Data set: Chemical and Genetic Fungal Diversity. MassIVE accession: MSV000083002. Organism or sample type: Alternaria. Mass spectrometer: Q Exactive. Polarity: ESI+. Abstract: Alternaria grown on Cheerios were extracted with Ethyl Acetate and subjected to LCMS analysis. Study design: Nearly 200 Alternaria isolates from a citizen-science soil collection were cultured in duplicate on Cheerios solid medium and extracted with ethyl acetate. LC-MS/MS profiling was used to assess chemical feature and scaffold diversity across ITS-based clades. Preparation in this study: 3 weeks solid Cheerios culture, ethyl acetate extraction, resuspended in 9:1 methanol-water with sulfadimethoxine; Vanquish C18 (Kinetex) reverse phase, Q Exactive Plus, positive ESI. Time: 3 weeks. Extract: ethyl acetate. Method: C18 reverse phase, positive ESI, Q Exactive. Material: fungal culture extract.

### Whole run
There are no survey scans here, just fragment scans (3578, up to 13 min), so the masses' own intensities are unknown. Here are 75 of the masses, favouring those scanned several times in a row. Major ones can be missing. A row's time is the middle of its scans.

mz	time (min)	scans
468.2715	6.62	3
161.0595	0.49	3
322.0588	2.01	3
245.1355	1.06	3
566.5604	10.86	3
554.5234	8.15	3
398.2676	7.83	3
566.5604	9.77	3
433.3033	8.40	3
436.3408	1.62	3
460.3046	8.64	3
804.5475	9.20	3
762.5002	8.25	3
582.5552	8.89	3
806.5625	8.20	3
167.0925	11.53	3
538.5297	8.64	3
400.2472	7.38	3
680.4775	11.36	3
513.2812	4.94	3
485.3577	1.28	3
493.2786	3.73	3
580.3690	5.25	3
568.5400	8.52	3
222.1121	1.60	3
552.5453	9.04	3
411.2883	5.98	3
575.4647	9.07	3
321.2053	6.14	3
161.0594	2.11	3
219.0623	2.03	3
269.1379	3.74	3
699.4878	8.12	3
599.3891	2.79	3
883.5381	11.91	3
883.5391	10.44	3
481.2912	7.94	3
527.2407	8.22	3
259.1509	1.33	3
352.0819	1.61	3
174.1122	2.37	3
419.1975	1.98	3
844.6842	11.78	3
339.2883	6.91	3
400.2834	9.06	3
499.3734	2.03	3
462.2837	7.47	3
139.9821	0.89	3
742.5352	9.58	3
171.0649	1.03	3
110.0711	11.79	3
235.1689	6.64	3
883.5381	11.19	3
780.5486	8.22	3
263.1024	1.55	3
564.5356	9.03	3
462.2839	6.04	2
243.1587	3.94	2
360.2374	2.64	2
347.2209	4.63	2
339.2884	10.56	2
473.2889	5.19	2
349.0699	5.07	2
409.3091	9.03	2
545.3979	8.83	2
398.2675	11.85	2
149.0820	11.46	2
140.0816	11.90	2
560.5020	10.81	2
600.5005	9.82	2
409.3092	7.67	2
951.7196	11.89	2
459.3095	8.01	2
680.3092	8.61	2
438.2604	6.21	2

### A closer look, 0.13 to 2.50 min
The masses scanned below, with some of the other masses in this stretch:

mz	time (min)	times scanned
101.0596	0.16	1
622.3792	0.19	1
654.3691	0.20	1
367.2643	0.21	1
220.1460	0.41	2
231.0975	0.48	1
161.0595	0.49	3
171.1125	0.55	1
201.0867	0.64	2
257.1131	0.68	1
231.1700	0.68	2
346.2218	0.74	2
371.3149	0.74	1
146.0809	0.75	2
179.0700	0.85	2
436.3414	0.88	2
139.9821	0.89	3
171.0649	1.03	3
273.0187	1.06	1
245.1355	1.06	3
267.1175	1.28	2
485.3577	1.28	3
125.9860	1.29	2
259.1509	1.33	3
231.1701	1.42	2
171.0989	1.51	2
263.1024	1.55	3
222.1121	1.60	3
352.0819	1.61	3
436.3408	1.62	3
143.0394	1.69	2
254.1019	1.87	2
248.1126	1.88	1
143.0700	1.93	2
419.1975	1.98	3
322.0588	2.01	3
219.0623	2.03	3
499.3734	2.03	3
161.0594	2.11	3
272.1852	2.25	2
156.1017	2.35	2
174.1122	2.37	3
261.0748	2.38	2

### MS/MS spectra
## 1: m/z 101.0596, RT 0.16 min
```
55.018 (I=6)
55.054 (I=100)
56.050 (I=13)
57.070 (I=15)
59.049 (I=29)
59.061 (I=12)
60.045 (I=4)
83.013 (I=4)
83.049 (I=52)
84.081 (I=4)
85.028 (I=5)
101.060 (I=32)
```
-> Composition C5H9O2+; not identified further. Estimated probability 1.00. Class: Lactones.
Fragment ions: 55.018: C3H3O+ (C2H6O lost); 55.054: C4H7+ (CH2O2 lost); 57.070: C4H9+ (CO2 lost); 59.049: C3H7O+ (C2H2O lost); 83.049: C5H7O+ (H2O lost); 85.028: C4H5O2+ (CH4 lost); 101.060: C5H9O2+ precursor

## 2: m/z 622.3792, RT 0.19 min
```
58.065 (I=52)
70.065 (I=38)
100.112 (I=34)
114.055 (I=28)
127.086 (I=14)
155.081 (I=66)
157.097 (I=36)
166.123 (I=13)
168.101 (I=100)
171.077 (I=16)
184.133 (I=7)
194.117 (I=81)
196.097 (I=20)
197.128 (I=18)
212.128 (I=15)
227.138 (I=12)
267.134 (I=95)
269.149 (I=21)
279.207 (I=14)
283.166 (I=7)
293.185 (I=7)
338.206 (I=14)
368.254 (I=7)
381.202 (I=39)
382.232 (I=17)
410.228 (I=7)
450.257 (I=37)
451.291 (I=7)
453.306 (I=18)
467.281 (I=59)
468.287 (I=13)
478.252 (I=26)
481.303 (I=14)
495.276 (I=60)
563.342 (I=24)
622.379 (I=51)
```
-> C31H52N5O8+; most likely C31H51N5O8 as [M+H]+. No structure assigned. Estimated probability 0.99.
Fragment ions: 58.065: C3H8N+; 70.065: C4H8N+; 100.112: C6H14N+; 114.055: C5H8NO2+; 127.086: C6H11N2O+; 155.081: C7H11N2O2+; 157.097: C7H13N2O2+; 166.123: C10H16NO+; 168.101: C9H14NO2+; 171.077: C7H11N2O3+; 184.133: C10H18NO2+; 194.117: C11H16NO2+; 196.097: C10H14NO3+; 197.128: C10H17N2O2+; 212.128: C11H18NO3+; 227.138: C11H19N2O3+; 267.134: C13H19N2O4+; 269.149: C13H21N2O4+; 293.185: C16H25N2O3+; 338.206: C17H28N3O4+; 368.254: C19H34N3O4+; 381.202: C19H29N2O6+; 382.232: C19H32N3O5+; 410.228: C20H32N3O6+; 451.291: C23H39N4O5+; 453.306: C23H41N4O5+; 563.342: C29H47N4O7+ (C2H5NO lost); 622.379: C31H52N5O8+ precursor

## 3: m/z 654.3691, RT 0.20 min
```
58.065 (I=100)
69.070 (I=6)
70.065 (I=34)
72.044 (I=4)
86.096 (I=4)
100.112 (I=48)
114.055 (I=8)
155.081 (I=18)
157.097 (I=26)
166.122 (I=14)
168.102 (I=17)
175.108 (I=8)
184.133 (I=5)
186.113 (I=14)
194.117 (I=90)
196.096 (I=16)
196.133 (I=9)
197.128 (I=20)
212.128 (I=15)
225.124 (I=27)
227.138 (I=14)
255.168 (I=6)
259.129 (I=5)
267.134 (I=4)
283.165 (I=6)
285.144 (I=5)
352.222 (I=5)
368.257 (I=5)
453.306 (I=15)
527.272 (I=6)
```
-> Ion formula probably C31H52N5O10+. Estimated probability 0.51.
Fragment ions: 58.065: C3H8N+; 69.070: C5H9+; 70.065: C4H8N+; 72.044: C3H6NO+; 86.096: C5H12N+; 100.112: C6H14N+; 114.055: C5H8NO2+; 155.081: C7H11N2O2+; 157.097: C7H13N2O2+; 166.122: C10H16NO+; 168.102: C9H14NO2+; 175.108: C7H15N2O3+; 184.133: C10H18NO2+; 186.113: C9H16NO3+; 194.117: C11H16NO2+; 196.096: C10H14NO3+; 196.133: C11H18NO2+; 197.128: C10H17N2O2+; 212.128: C11H18NO3+; 225.124: C11H17N2O3+; 227.138: C11H19N2O3+; 259.129: C11H19N2O5+; 267.134: C13H19N2O4+; 283.165: C14H23N2O4+; 285.144: C13H21N2O5+; 352.222: C18H30N3O4+

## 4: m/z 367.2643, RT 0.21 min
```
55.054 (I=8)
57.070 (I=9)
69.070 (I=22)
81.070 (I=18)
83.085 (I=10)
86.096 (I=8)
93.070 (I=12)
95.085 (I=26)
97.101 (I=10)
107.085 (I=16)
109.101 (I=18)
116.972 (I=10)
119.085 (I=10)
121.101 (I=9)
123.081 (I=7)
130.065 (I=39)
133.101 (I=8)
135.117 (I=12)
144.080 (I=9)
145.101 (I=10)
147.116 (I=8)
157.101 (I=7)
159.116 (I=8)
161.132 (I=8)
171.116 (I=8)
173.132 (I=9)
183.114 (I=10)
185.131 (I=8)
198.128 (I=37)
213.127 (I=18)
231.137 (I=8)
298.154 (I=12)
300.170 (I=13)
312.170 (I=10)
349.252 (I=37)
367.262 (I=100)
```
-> By mass alone: 173.132 C13H17+, 171.116 C13H15+, 161.132 C12H17+, 159.116 C12H15+, 157.101 C12H13+, 147.116 C11H15+, 145.101 C11H13+, 144.080 C10H10N+, 135.117 C10H15+, 133.101 C10H13+, 130.065 C9H8N+, 123.081 C8H11O+, 119.085 C9H11+, 109.101 C8H13+, 107.085 C8H11+, 97.101 C7H13+, 95.085 C7H11+, 93.070 C7H9+, 86.096 C5H12N+, 83.085 C6H11+, 81.070 C6H9+, 69.070 C5H9+, 57.070 C4H9+, 55.054 C4H7+.

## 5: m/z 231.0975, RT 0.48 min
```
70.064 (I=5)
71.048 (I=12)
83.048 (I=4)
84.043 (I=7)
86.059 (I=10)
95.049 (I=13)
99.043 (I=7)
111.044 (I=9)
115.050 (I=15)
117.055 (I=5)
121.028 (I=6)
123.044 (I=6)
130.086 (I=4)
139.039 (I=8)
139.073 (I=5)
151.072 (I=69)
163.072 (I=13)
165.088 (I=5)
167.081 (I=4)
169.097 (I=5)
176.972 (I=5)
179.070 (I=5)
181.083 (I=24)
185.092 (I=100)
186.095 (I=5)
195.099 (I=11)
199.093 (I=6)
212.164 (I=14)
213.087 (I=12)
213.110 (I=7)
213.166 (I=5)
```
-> Ion formula probably C9H15N2O5+. Estimated probability 0.89.
Fragment ions: 70.064: C4H8N+; 71.048: C4H7O+; 84.043: C4H6NO+; 86.059: C4H8NO+; 95.049: C6H7O+; 99.043: C5H7O2+; 111.044: C6H7O2+; 115.050: C4H7N2O2+; 117.055: C5H9O3+; 121.028: C7H5O2+; 123.044: C7H7O2+; 130.086: C6H12NO2+; 139.039: C7H7O3+ (C2H8N2O2 lost); 167.081: C8H11N2O2+ (CH2O2 + H2O lost); 169.097: C8H13N2O2+ (CH2O3 lost); 185.092: C8H13N2O3+ (CH2O2 lost); 213.087: C9H13N2O4+ (H2O lost)

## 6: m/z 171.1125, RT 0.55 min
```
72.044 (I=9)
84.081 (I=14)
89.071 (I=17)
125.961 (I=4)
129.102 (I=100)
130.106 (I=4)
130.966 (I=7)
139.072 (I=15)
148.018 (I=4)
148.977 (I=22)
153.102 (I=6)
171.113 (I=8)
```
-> Composition C8H15N2O2+; not identified further. Estimated probability 1.00.
Fragment ions: 72.044: C3H6NO+ (C5H9NO lost); 84.081: C5H10N+ (C3H5NO2 lost); 89.071: C3H9N2O+ (C5H6O lost); 129.102: C6H13N2O+ (C2H2O lost); 153.102: C8H13N2O+ (H2O lost); 171.113: C8H15N2O2+ precursor

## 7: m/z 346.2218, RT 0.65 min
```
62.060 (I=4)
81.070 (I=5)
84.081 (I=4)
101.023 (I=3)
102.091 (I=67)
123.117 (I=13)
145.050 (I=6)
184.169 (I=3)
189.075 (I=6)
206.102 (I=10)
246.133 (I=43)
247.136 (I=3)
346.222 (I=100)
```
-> C17H32NO6+; most likely C17H31NO6 as [M+H]+. No structure assigned. Estimated probability 0.99.
Ranked candidates for C17H31NO6 [M+H]+: CC1(C)CC(O)CC(C)(C)N1CCOC(=O)CCC(=O)OCCO (in silico): 0.16; COC(=O)CC(OCCN1C(C)(C)CC(O)CC1(C)C)C(=O)OC: 0.03; not listed: 0.81
Fragment ions: 62.060: C2H8NO+; 81.070: C6H9+; 84.081: C5H10N+; 101.023: C4H5O3+; 102.091: C5H12NO+; 123.117: C9H15+; 145.050: C6H9O4+; 184.169: C11H22NO+; 189.075: C8H13O5+; 206.102: C8H16NO5+; 246.133: C11H20NO5+; 346.222: C17H32NO6+ precursor

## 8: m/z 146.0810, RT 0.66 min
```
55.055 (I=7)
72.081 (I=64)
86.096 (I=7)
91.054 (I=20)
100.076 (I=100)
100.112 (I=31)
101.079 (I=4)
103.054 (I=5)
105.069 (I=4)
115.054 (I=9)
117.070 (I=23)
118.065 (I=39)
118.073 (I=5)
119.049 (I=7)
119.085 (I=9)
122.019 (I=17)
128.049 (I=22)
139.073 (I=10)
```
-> C6H12NO3+; most likely C6H11NO3 as [M+H]+. No structure assigned. Estimated probability 0.97. Class: Carboxylic acids and derivatives.
Ranked candidates for C6H11NO3 [M+H]+: 2-formamido-3-methylbutanoic acid, CC(C)C(NC=O)C(=O)O: 0.48; not listed: 0.52
Fragment ions: 55.055: C4H7+ (C2H5NO3 lost); 72.081: C4H10N+ (C2H2O3 lost); 100.076: C5H10NO+ (CH2O2 lost)

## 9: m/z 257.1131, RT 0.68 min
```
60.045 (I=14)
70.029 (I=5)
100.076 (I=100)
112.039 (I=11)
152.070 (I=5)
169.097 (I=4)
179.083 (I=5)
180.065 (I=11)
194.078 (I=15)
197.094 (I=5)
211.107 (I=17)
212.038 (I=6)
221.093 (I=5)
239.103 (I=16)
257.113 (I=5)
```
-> Ion formula probably C11H17N2O5+. Estimated probability 0.64.
Fragment ions: 60.045: C2H6NO+; 70.029: C3H4NO+; 100.076: C5H10NO+; 112.039: C5H6NO2+; 152.070: C8H10NO2+; 169.097: C8H13N2O2+ (C3H4O3 lost); 180.065: C9H10NO3+ (C2H7NO2 lost); 211.107: C10H15N2O3+ (CH2O2 lost); 221.093: C11H13N2O3+ (2 H2O lost); 239.103: C11H15N2O4+ (H2O lost); 257.113: C11H17N2O5+ precursor

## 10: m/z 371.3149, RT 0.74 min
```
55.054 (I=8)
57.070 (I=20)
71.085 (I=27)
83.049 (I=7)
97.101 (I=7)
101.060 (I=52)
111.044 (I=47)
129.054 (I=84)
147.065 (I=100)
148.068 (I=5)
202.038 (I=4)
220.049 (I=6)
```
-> [M+H]+ of C22H42O4. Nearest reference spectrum Di(2-ethylhexyl) adipate, CCCCC(CC)COC(=O)CCCCC(=O)OCC(CC)CCCC; the fit is partial, so an isomer is as likely.
Fragment ions: 55.054: C4H7+; 57.070: C4H9+; 71.085: C5H11+; 101.060: C5H9O2+; 111.044: C6H7O2+; 129.054: C6H9O3+; 147.065: C6H11O4+

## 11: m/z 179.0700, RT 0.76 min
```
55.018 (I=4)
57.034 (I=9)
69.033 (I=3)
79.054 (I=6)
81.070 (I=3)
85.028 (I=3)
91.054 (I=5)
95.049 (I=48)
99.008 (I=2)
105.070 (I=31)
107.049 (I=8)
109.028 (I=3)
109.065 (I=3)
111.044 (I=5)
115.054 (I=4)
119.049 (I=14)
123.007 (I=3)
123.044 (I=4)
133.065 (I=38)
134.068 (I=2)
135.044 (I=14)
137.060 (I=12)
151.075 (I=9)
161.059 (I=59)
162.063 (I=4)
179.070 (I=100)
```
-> Composition C10H11O3+; not identified further. Estimated probability 1.00.
Fragment ions: 55.018: C3H3O+; 57.034: C3H5O+; 69.033: C4H5O+; 79.054: C6H7+; 81.070: C6H9+ (C4H2O3 lost); 85.028: C4H5O2+ (C6H6O lost); 91.054: C7H7+ (C3H4O3 lost); 95.049: C6H7O+ (C4H4O2 lost); 99.008: C4H3O3+ (C6H8 lost); 105.070: C8H9+ (C2H2O3 lost); 107.049: C7H7O+ (C3H4O2 lost); 109.028: C6H5O2+ (C4H6O lost); 109.065: C7H9O+ (C3H2O2 lost); 111.044: C6H7O2+ (C4H4O lost); 115.054: C9H7+ (CH2O2 + H2O lost); 119.049: C8H7O+ (C2H4O2 lost); 123.044: C7H7O2+ (C3H4O lost); 133.065: C9H9O+ (CH2O2 lost); 135.044: C8H7O2+ (C2H4O lost); 137.060: C8H9O2+ (C2H2O lost); 151.075: C9H11O2+ (CO lost); 161.059: C10H9O2+ (H2O lost); 179.070: C10H11O3+ precursor

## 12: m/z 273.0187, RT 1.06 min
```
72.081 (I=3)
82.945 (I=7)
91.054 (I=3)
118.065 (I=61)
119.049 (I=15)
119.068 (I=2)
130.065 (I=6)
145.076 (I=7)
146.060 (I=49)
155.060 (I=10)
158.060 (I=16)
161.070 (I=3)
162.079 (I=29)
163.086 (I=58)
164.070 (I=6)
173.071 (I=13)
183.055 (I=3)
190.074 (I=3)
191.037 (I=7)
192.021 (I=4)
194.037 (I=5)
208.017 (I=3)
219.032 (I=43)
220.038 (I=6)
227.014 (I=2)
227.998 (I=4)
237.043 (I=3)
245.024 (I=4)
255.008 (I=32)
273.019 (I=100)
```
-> Composition C11H11Cl2N2O2+; not identified further. Estimated probability 0.95.
Fragment ions: 82.945: CHCl2+; 91.054: C7H7+; 118.065: C8H8N+; 119.049: C8H7O+; 130.065: C9H8N+; 145.076: C9H9N2+; 146.060: C9H8NO+; 155.060: C10H7N2+; 158.060: C10H8NO+; 161.070: C9H9N2O+; 162.079: C9H10N2O+•; 163.086: C9H11N2O+; 164.070: C9H10NO2+; 173.071: C10H9N2O+ (CH2Cl2O lost); 191.037: C10H8ClN2+ (CH3ClO2 lost); 192.021: C10H7ClNO+ (CH4ClNO lost); 194.037: C10H9ClNO+ (CH2ClNO lost); 208.017: C10H7ClNO2+ (CH4ClN lost); 219.032: C11H8ClN2O+; 227.014: C10H9Cl2N2+ (CH2O2 lost); 227.998: C10H8Cl2NO+ (CH3NO lost); 245.024: C10H11Cl2N2O+ (CO lost); 255.008: C11H9Cl2N2O+ (H2O lost); 273.019: C11H11Cl2N2O2+ precursor

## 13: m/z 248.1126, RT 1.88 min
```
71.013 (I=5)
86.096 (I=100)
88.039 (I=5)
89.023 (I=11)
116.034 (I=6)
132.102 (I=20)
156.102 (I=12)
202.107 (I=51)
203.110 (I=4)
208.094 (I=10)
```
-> Level 3: related to the [M+H]+ ion of 2-(3-carboxypropanoylamino)-3-methylpentanoic acid, CCC(C)C(NC(=O)CCC(=O)O)C(=O)O, with +O (+15.9949 Da). Likely C10H17NO6, observed as [M+H]+. Treat the relationship as a lead only.
Fragment ions: 71.013: C3H3O2+; 86.096: C5H12N+; 88.039: C3H6NO2+; 89.023: C3H5O3+; 116.034: C4H6NO3+; 132.102: C6H14NO2+; 202.107: C9H16NO4+ (CH2O2 lost)

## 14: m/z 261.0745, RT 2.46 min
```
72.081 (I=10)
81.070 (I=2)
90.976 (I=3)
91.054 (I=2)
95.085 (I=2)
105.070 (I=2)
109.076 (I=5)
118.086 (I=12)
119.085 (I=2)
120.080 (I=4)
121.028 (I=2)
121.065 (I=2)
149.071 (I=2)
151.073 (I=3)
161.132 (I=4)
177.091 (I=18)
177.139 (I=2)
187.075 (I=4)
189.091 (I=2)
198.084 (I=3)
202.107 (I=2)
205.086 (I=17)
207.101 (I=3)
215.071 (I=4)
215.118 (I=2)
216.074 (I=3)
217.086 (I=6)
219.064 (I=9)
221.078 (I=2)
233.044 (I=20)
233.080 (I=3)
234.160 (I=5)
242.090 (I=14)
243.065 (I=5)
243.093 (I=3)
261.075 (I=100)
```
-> Precursor loses H2O to 243.065, C2H4 to 233.044, C2H2O to 219.064, CO2 to 217.086. By mass alone: 121.065 C8H9O+, 119.085 C9H11+, 118.086 C5H12NO2+, 109.076 C6H9N2+, 105.070 C8H9+, 95.085 C7H11+, 91.054 C7H7+, 81.070 C6H9+, 72.081 C4H10N+.

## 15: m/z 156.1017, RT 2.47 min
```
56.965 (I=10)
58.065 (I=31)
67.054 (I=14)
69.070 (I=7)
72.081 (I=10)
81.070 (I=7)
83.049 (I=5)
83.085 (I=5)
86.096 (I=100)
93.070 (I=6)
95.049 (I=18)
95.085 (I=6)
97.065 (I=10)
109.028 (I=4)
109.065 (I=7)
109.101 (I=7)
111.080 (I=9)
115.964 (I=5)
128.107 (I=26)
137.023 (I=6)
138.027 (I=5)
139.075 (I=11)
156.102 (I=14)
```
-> Tentatively Bemegride, CCC1(C)CC(=O)NC(=O)C1 or a related isomer (C8H13NO2, [M+H]+). Estimated probability 0.54.
Ranked candidates for C8H13NO2 [M+H]+: Bemegride, CCC1(C)CC(=O)NC(=O)C1: 0.34; 3,3-diethylpyrrolidine-2,5-dione, CCC1(CC)CC(=O)NC1=O: 0.05; not listed: 0.61
Fragment ions: 58.065: C3H8N+ (C5H6O2 lost); 67.054: C5H7+ (C3H7NO2 lost); 69.070: C5H9+ (C3H5NO2 lost); 72.081: C4H10N+ (C4H4O2 lost); 81.070: C6H9+ (C2H5NO2 lost); 83.049: C5H7O+ (C3H7NO lost); 83.085: C6H11+ (C2H3NO2 lost); 86.096: C5H12N+ (C3H2O2 lost); 93.070: C7H9+ (CH5NO2 lost); 95.049: C6H7O+ (C2H7NO lost); 95.085: C7H11+ (CH3NO2 lost); 97.065: C6H9O+ (C2H5NO lost); 109.065: C7H9O+ (CH5NO lost); 111.080: C7H11O+ (CH3NO lost); 128.107: C7H14NO+ (CO lost); 139.075: C8H11O2+ (NH3 lost); 156.102: C8H14NO2+ precursor

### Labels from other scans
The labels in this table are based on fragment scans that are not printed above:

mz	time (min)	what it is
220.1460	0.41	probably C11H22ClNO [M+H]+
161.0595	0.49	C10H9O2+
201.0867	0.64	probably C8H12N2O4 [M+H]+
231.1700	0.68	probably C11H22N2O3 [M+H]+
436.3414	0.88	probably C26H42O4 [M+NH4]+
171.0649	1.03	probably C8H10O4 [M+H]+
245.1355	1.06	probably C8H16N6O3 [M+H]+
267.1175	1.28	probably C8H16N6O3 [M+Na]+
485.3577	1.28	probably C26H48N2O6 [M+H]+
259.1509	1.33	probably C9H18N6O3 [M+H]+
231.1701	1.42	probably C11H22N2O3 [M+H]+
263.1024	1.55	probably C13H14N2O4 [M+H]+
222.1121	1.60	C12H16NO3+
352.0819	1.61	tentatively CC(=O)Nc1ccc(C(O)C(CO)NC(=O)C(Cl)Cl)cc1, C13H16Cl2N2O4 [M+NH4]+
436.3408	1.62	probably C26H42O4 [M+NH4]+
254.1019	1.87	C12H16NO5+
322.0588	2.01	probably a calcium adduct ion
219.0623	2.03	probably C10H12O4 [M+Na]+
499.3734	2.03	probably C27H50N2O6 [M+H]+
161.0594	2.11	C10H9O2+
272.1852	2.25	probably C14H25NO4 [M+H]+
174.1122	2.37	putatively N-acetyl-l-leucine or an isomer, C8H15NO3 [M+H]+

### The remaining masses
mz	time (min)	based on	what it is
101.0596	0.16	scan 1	C5H9O2+
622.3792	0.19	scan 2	probably C31H51N5O8 [M+H]+
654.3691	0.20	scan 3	tentatively C31H52N5O10+
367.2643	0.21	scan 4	unlabelled
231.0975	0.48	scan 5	tentatively C9H15N2O5+
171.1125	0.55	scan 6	C8H15N2O2+
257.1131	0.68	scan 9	tentatively C11H17N2O5+
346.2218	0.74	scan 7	probably C17H31NO6 [M+H]+
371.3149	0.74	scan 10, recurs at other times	tentatively Di(2-ethylhexyl) adipate or an isomer, C22H42O4 [M+H]+, usually a lab contaminant (perhaps background, or a peak's tail)
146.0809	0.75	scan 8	probably C6H11NO3 [M+H]+
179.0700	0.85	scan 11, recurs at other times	C10H11O3+ (perhaps background, or a peak's tail)
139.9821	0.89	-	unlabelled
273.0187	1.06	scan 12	C11H11Cl2N2O2+
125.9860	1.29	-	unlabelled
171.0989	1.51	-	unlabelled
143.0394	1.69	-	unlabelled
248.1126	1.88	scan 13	probably C10H17NO6 [M+H]+
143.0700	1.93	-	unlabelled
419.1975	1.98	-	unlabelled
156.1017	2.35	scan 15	tentatively Bemegride or an isomer, C8H13NO2 [M+H]+
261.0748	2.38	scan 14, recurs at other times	unlabelled (perhaps background, or a peak's tail)